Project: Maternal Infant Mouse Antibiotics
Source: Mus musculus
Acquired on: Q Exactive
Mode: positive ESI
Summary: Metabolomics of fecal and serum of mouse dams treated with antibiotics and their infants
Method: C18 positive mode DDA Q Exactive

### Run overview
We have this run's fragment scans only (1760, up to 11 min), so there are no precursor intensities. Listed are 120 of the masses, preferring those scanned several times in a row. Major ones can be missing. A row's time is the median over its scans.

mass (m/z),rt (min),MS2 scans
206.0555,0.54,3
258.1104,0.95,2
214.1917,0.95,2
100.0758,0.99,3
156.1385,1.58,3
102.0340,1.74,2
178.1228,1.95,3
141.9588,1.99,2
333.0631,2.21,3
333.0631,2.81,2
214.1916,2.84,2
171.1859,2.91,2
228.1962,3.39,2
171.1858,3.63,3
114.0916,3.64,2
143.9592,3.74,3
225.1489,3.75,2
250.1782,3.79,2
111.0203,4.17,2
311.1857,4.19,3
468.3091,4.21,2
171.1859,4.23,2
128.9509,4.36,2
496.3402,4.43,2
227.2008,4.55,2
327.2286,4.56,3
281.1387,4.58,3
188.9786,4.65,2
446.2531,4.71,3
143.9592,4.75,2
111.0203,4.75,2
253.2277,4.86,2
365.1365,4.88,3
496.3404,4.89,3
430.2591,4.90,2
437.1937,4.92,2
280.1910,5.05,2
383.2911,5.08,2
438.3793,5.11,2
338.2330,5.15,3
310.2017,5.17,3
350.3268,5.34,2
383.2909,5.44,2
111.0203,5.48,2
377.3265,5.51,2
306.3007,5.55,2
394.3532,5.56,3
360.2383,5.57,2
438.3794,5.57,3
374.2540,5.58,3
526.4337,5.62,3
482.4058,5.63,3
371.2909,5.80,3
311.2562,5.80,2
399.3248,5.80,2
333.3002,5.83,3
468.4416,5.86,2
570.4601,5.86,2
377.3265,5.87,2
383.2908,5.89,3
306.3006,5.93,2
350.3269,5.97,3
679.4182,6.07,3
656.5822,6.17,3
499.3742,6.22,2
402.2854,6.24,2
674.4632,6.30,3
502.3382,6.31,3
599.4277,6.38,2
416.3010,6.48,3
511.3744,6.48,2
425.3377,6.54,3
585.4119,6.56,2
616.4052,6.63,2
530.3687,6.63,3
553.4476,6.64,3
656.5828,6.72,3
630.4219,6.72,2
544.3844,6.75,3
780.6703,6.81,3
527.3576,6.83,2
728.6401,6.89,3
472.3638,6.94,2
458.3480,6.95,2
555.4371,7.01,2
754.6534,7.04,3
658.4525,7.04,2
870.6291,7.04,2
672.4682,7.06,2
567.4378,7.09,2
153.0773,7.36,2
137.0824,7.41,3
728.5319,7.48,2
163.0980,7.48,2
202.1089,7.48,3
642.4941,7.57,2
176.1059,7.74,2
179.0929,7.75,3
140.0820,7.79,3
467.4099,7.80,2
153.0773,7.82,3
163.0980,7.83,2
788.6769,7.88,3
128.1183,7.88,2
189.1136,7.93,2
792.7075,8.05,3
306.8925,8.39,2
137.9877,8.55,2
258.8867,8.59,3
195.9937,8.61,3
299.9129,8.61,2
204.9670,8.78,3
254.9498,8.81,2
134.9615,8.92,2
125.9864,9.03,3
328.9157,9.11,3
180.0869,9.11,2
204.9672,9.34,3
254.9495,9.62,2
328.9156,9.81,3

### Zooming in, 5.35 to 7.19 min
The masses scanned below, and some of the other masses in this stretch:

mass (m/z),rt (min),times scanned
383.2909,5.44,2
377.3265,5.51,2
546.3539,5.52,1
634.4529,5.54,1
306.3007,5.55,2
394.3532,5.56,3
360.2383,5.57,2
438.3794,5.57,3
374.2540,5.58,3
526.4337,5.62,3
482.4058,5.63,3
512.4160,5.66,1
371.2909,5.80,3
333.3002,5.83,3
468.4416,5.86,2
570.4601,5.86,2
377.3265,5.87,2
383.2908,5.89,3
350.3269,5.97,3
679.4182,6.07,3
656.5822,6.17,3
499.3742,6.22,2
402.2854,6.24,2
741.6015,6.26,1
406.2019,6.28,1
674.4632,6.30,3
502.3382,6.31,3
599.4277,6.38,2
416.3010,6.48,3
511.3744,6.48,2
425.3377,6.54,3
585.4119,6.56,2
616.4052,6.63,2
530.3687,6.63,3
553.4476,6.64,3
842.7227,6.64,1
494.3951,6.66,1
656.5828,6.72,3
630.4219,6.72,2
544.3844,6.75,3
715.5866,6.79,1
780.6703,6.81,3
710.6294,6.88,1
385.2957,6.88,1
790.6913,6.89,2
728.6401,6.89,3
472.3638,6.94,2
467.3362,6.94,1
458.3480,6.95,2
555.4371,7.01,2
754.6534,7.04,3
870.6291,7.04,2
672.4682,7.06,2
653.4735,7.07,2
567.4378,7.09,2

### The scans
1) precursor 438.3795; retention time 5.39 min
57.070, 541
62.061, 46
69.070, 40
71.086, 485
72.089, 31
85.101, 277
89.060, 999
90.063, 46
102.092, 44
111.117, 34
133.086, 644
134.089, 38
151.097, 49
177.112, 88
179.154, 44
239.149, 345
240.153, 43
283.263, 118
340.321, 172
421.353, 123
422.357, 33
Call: Likely formula C23H48O6 ([M+NH4]+, ion C23H52NO6+). Estimated probability 0.97.
Fragment ions:
  m/z 57.070 C4H9+
  m/z 71.086 C5H11+
  m/z 85.101 C6H13+
  m/z 151.097 C6H15O4+
  m/z 239.149 C10H23O6+
  m/z 340.321 C21H42NO2+
  m/z 421.353 C23H49O6+ (NH3 lost)

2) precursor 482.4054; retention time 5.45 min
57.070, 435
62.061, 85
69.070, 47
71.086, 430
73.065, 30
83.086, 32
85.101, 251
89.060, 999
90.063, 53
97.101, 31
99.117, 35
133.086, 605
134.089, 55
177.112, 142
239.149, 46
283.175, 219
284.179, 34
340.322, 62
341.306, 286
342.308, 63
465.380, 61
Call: Likely formula C25H52O7 ([M+NH4]+, ion C25H56NO7+). Estimated probability 0.98.
Fragment ions:
  m/z 57.070 C4H9+
  m/z 69.070 C5H9+
  m/z 71.086 C5H11+
  m/z 85.101 C6H13+
  m/z 239.149 C10H23O6+
  m/z 283.175 C12H27O7+
  m/z 465.380 C25H53O7+ (NH3 lost)

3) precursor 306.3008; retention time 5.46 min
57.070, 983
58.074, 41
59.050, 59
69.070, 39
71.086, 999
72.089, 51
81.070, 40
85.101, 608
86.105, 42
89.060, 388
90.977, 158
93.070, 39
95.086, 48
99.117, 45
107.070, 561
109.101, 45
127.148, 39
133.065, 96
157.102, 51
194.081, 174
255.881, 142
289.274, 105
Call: Likely formula C17H36O3 ([M+NH4]+, ion C17H40NO3+). Estimated probability 0.96.
Fragment ions:
  m/z 57.070 C4H9+
  m/z 59.050 C3H7O+
  m/z 71.086 C5H11+
  m/z 85.101 C6H13+
  m/z 95.086 C7H11+
  m/z 99.117 C7H15+
  m/z 107.070 C4H11O3+
  m/z 109.101 C8H13+
  m/z 289.274 C17H37O3+ (NH3 lost)
Candidates for C17H36O3 [M+NH4]+, with the chance of each:
  0.16 2-(2-tridecoxyethoxy)ethanol, CCCCCCCCCCCCCOCCOCCO
  0.84 other

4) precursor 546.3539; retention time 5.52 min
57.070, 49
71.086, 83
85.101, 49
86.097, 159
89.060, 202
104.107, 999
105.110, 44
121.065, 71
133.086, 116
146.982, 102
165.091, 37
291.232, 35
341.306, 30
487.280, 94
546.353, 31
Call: C26H54NO7P, [M+Na]+: LPC 18:0 or an isomer (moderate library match). Branching and the place of the chain on the backbone are not determined.
Fragment ions:
  m/z 57.070 C4H9+
  m/z 71.086 C5H11+
  m/z 85.101 C6H13+
  m/z 86.097 C5H12N+
  m/z 104.107 C5H14NO+
  m/z 146.982 C2H5NaO4P+
  m/z 341.306 C21H41O3+
  m/z 487.280 C23H45NaO7P+ (C3H9N lost)
  m/z 546.353 C26H54NNaO7P+ (precursor)

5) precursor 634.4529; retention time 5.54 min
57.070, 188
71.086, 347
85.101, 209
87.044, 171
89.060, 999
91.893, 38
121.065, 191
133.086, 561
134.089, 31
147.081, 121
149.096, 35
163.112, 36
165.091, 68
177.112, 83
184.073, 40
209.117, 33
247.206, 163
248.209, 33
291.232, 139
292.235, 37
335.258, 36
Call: [M+NH4]+, C33H60O10, CCCCCCCCCc1ccc(OCCOCCOCCOCCOCCOCCOCCOCCOCCO)cc1, Nonoxynol-9 [level 2].
Fragment ions:
  m/z 57.070 C4H9+ from *CCCC
  m/z 71.086 C5H11+ from *CCCCC
  m/z 85.101 C6H13+ from *CCCCCC
  m/z 87.044 C4H7O2+
  m/z 89.060 C4H9O2+ from *CCOCCO
  m/z 121.065 C8H9O+
  m/z 133.086 C6H13O3+ from *CCOCCOCCO
  m/z 147.081 C10H11O+
  m/z 149.096 C10H13O+
  m/z 163.112 C11H15O+
  m/z 165.091 C10H13O2+
  m/z 177.112 C8H17O4+ from *CCOCCOCCOCCO
  m/z 209.117 C12H17O3+
  m/z 247.206 C17H27O+ from *CCOc1ccc(CCCCCCCCC)cc1
  m/z 291.232 C19H31O2+ from *CCOCCOc1ccc(CCCCCCCCC)cc1
  m/z 335.258 C21H35O3+ from *CCOCCOCCOc1ccc(CCCCCCCCC)cc1

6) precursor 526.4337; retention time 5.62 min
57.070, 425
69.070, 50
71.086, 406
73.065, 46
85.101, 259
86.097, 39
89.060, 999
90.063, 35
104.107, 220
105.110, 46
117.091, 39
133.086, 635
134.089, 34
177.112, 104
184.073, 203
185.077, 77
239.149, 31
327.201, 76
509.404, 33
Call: Ion formula C27H60NO8+; adduct and structure open. Estimated probability 1.00. Class: Organooxygen compounds.
Fragment ions:
  m/z 57.070 C4H9+
  m/z 69.070 C5H9+
  m/z 71.086 C5H11+
  m/z 73.065 C4H9O+
  m/z 85.101 C6H13+
  m/z 327.201 C14H31O8+

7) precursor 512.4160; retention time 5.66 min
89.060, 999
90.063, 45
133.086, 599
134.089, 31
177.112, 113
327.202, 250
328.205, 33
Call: Likely formula C26H54O8 ([M+NH4]+, ion C26H58NO8+). Estimated probability 0.96.
Fragment ions:
  m/z 89.060 C4H9O2+
  m/z 133.086 C6H13O3+
  m/z 177.112 C8H17O4+
  m/z 327.202 C14H31O8+

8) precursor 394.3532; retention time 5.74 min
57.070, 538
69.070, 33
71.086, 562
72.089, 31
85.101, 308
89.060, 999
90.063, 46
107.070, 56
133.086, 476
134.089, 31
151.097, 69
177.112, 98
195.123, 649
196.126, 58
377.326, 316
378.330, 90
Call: Likely formula C21H44O5 ([M+NH4]+, ion C21H48NO5+). Estimated probability 0.99. Class: Organooxygen compounds.
Fragment ions:
  m/z 57.070 C4H9+
  m/z 71.086 C5H11+
  m/z 85.101 C6H13+
  m/z 107.070 C4H11O3+
  m/z 151.097 C6H15O4+
  m/z 195.123 C8H19O5+
  m/z 377.326 C21H45O5+ (NH3 lost)

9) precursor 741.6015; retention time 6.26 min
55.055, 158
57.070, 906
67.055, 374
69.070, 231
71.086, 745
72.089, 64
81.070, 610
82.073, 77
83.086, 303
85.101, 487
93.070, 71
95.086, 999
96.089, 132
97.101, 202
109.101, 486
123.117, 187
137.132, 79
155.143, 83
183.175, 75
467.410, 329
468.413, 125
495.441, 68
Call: Ion formula probably C45H82NaO6+.
Fragment ions:
  m/z 55.055 C4H7+
  m/z 57.070 C4H9+
  m/z 67.055 C5H7+
  m/z 69.070 C5H9+
  m/z 71.086 C5H11+
  m/z 81.070 C6H9+
  m/z 83.086 C6H11+
  m/z 85.101 C6H13+
  m/z 93.070 C7H9+
  m/z 95.086 C7H11+
  m/z 97.101 C7H13+
  m/z 109.101 C8H13+
  m/z 123.117 C9H15+
  m/z 137.132 C10H17+
  m/z 155.143 C10H19O+
  m/z 183.175 C12H23O+
  m/z 467.410 C29H55O4+

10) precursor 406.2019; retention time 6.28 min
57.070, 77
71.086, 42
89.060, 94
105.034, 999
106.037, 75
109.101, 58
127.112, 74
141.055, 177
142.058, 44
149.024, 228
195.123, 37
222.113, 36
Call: Ranked ion formulas (unconfirmed): C25H28NO4+ 0.78. The first would be C25H27NO4 as [M+H]+. Assuming C25H28NO4+: fragment formulas: 149.024 C8H5O3+, 141.055 C7H9O3+, 127.112 C8H15O+, 109.101 C8H13+, 105.034 C7H5O+, 71.086 C5H11+, 57.070 C4H9+.

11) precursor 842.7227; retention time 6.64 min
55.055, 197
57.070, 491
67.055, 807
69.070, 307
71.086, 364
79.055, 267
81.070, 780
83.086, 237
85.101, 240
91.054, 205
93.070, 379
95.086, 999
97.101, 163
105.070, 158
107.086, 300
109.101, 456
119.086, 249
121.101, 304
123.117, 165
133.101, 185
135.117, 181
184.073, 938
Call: By mass alone: 135.117 C10H15+, 133.101 C10H13+, 123.117 C9H15+, 121.101 C9H13+, 119.086 C9H11+, 109.101 C8H13+, 107.086 C8H11+, 105.070 C8H9+, 97.101 C7H13+, 95.086 C7H11+, 93.070 C7H9+, 91.054 C7H7+, 85.101 C6H13+, 83.086 C6H11+, 81.070 C6H9+, 79.055 C6H7+, 71.086 C5H11+, 69.070 C5H9+, 67.055 C5H7+, 57.070 C4H9+, 55.055 C4H7+. Possible markers: 91.054 (benzyl or tropylium).

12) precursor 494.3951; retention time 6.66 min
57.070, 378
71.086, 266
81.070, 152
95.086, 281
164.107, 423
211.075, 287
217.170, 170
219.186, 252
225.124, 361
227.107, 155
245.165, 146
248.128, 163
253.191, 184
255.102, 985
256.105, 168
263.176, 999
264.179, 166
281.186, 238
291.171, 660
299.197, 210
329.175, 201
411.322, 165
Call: By mass alone: 164.107 C10H14NO+, 95.086 C7H11+, 81.070 C6H9+, 71.086 C5H11+, 57.070 C4H9+.

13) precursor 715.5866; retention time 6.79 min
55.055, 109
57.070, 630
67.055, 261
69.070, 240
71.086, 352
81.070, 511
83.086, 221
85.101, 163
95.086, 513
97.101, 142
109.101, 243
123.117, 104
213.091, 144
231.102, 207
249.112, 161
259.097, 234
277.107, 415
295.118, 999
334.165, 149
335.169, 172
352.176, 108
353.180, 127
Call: By mass alone: 123.117 C9H15+, 109.101 C8H13+, 97.101 C7H13+, 95.086 C7H11+, 85.101 C6H13+, 83.086 C6H11+, 81.070 C6H9+, 71.086 C5H11+, 69.070 C5H9+, 67.055 C5H7+, 57.070 C4H9+, 55.055 C4H7+.

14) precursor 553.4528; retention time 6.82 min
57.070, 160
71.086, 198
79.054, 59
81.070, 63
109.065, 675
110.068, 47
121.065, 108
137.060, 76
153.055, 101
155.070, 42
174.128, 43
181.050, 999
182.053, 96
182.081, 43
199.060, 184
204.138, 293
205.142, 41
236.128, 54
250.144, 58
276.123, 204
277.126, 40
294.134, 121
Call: By mass alone: 153.055 C8H9O3+, 137.060 C8H9O2+, 121.065 C8H9O+, 109.065 C7H9O+, 81.070 C6H9+, 79.054 C6H7+, 71.086 C5H11+, 57.070 C4H9+.

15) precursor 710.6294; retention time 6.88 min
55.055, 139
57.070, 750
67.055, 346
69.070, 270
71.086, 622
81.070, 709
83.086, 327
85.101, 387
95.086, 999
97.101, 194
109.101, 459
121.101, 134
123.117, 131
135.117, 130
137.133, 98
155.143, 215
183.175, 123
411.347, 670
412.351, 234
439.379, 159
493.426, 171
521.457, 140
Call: Likely formula C43H80O6 ([M+NH4]+, ion C43H84NO6+). Estimated probability 0.99. Class: Glycerolipids.
Fragment ions:
  m/z 55.055 C4H7+
  m/z 57.070 C4H9+
  m/z 67.055 C5H7+
  m/z 69.070 C5H9+
  m/z 71.086 C5H11+
  m/z 81.070 C6H9+
  m/z 83.086 C6H11+
  m/z 85.101 C6H13+
  m/z 95.086 C7H11+
  m/z 97.101 C7H13+
  m/z 109.101 C8H13+
  m/z 121.101 C9H13+
  m/z 123.117 C9H15+
  m/z 135.117 C10H15+
  m/z 137.133 C10H17+
  m/z 155.143 C10H19O+
  m/z 183.175 C12H23O+
  m/z 411.347 C25H47O4+
  m/z 439.379 C27H51O4+
  m/z 493.426 C31H57O4+
  m/z 521.457 C33H61O4+

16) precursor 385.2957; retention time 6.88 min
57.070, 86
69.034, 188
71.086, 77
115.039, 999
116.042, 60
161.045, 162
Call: Likely formula C22H40O5 ([M+H]+, ion C22H41O5+). Estimated probability 0.94.
Fragment ions:
  m/z 57.070 C4H9+
  m/z 69.034 C4H5O+
  m/z 71.086 C5H11+
  m/z 115.039 C5H7O3+
  m/z 161.045 C6H9O5+

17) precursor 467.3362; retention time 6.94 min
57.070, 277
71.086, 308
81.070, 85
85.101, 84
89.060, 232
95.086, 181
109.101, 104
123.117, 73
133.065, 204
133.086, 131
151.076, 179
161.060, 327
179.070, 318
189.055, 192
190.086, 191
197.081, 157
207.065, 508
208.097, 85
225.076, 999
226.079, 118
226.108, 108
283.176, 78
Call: By mass alone: 151.076 C9H11O2+, 133.086 C6H13O3+, 123.117 C9H15+, 109.101 C8H13+, 95.086 C7H11+, 89.060 C4H9O2+, 85.101 C6H13+, 81.070 C6H9+, 71.086 C5H11+, 57.070 C4H9+. Possible markers: 89.060 (polyethylene glycol unit).

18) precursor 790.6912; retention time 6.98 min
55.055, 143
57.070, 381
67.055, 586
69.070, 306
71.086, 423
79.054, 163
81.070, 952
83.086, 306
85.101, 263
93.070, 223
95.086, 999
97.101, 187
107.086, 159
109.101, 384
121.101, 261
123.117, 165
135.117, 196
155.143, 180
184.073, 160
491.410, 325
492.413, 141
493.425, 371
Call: Level 3: TG 46:3 | C49H88O6 | [M+NH4]+.
Fragment ions:
  m/z 55.055 C4H7+
  m/z 57.070 C4H9+
  m/z 67.055 C5H7+
  m/z 69.070 C5H9+
  m/z 71.086 C5H11+
  m/z 79.054 C6H7+
  m/z 81.070 C6H9+
  m/z 83.086 C6H11+
  m/z 85.101 C6H13+
  m/z 93.070 C7H9+
  m/z 95.086 C7H11+
  m/z 97.101 C7H13+
  m/z 107.086 C8H11+
  m/z 109.101 C8H13+
  m/z 121.101 C9H13+
  m/z 123.117 C9H15+
  m/z 135.117 C10H15+
  m/z 155.143 C10H19O+
  m/z 491.410 C31H55O4+
  m/z 493.425 C31H57O4+

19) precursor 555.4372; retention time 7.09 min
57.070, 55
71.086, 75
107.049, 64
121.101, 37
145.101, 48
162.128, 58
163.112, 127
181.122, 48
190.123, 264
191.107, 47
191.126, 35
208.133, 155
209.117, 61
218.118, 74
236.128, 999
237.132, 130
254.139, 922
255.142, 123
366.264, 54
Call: Ion formula probably C31H59N2O6+. Estimated probability 0.57.
Fragment ions:
  m/z 57.070 C4H9+
  m/z 71.086 C5H11+
  m/z 107.049 C7H7O+
  m/z 145.101 C11H13+
  m/z 162.128 C11H16N+
  m/z 163.112 C11H15O+
  m/z 181.122 C11H17O2+
  m/z 190.123 C12H16NO+
  m/z 191.107 C12H15O2+
  m/z 208.133 C12H18NO2+
  m/z 209.117 C12H17O3+
  m/z 218.118 C13H16NO2+
  m/z 236.128 C13H18NO3+
  m/z 254.139 C13H20NO4+
  m/z 366.264 C21H36NO4+

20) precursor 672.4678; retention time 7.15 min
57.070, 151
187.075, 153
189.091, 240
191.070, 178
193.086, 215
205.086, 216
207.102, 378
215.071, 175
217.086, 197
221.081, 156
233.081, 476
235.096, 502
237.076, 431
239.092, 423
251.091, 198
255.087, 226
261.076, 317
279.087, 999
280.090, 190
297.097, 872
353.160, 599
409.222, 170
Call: By mass alone: 57.070 C4H9+.

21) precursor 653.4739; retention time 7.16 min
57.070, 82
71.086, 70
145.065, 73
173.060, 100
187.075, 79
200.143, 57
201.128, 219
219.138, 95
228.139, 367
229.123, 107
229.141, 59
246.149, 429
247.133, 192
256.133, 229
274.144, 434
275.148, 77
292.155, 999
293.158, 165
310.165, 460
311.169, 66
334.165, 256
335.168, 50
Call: Ion formula probably C36H65N2O8+. Estimated probability 0.70.
Fragment ions:
  m/z 57.070 C4H9+
  m/z 71.086 C5H11+
  m/z 145.065 C10H9O+
  m/z 173.060 C11H9O2+
  m/z 187.075 C12H11O2+
  m/z 200.143 C14H18N+
  m/z 201.128 C14H17O+
  m/z 219.138 C14H19O2+
  m/z 228.139 C15H18NO+
  m/z 229.123 C15H17O2+
  m/z 246.149 C15H20NO2+
  m/z 247.133 C15H19O3+
  m/z 256.133 C16H18NO2+
  m/z 274.144 C16H20NO3+
  m/z 292.155 C16H22NO4+
  m/z 310.165 C16H24NO5+
  m/z 334.165 C18H24NO5+

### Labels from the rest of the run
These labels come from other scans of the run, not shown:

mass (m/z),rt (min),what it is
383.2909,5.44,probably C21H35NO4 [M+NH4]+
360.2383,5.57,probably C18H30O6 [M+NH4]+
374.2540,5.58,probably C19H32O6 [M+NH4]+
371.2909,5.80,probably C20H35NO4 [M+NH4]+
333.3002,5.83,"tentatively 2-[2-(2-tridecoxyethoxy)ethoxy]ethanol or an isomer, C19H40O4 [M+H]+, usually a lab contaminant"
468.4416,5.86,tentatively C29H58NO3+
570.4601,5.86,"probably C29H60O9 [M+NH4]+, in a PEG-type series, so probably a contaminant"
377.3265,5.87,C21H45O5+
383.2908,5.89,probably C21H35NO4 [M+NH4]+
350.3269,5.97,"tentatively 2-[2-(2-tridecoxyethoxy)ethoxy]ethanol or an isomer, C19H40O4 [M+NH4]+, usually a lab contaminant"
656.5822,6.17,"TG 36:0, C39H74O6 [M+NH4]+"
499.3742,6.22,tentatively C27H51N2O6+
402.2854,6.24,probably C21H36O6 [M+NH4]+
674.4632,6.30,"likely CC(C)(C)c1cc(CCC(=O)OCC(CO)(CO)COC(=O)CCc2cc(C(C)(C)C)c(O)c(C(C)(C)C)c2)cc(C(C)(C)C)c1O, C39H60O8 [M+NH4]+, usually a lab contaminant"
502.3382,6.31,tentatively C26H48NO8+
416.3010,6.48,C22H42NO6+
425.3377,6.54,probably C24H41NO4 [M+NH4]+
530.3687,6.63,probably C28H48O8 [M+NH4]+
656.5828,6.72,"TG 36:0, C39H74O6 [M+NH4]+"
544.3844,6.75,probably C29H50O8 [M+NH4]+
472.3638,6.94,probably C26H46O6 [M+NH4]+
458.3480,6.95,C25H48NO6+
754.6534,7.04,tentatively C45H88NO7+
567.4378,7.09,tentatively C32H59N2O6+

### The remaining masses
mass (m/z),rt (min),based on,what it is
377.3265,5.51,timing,"probably [M+H]+ of the molecule that gives 394.3532 (C21H44O5), in a PEG-type series, so probably a contaminant"
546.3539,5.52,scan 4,"tentatively LPC 18:0 or an isomer, C26H54NO7P [M+Na]+"
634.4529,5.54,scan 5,"putatively Nonoxynol-9, C33H60O10 [M+NH4]+, usually a lab contaminant"
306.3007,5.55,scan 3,"probably C17H36O3 [M+NH4]+, in a PEG-type series, so probably a contaminant"
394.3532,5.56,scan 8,"probably C21H44O5 [M+NH4]+, in a PEG-type series, so probably a contaminant"
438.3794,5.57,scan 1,"probably C23H48O6 [M+NH4]+, in a PEG-type series, so probably a contaminant"
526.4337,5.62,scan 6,"C27H60NO8+, in a PEG-type series, so probably a contaminant"
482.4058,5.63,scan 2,"probably C25H52O7 [M+NH4]+, in a PEG-type series, so probably a contaminant"
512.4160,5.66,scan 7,"probably C26H54O8 [M+NH4]+, in a PEG-type series, so probably a contaminant"
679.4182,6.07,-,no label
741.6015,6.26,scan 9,tentatively C45H82NaO6+
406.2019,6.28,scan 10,no label
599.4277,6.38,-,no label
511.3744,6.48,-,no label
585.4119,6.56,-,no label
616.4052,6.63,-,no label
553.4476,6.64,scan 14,no label
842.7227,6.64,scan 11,no label
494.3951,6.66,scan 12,no label
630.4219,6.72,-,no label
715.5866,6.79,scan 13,no label
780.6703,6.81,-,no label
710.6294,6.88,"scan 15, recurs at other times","probably C43H80O6 [M+NH4]+ (perhaps background, or a peak's tail)"
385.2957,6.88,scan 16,probably C22H40O5 [M+H]+
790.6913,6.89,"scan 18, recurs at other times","TG 46:3, C49H88O6 [M+NH4]+ (perhaps background, or a peak's tail)"
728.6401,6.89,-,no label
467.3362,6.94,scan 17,no label
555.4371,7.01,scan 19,tentatively C31H59N2O6+
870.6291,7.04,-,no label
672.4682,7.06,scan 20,no label
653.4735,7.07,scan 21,tentatively C36H65N2O8+

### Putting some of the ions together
- At 5.56 min, 2 masses probably come from one molecule, C21H44O5, in a PEG-type series, so probably a contaminant: 394.3532 [M+NH4]+ and 377.3265 [M+H]+.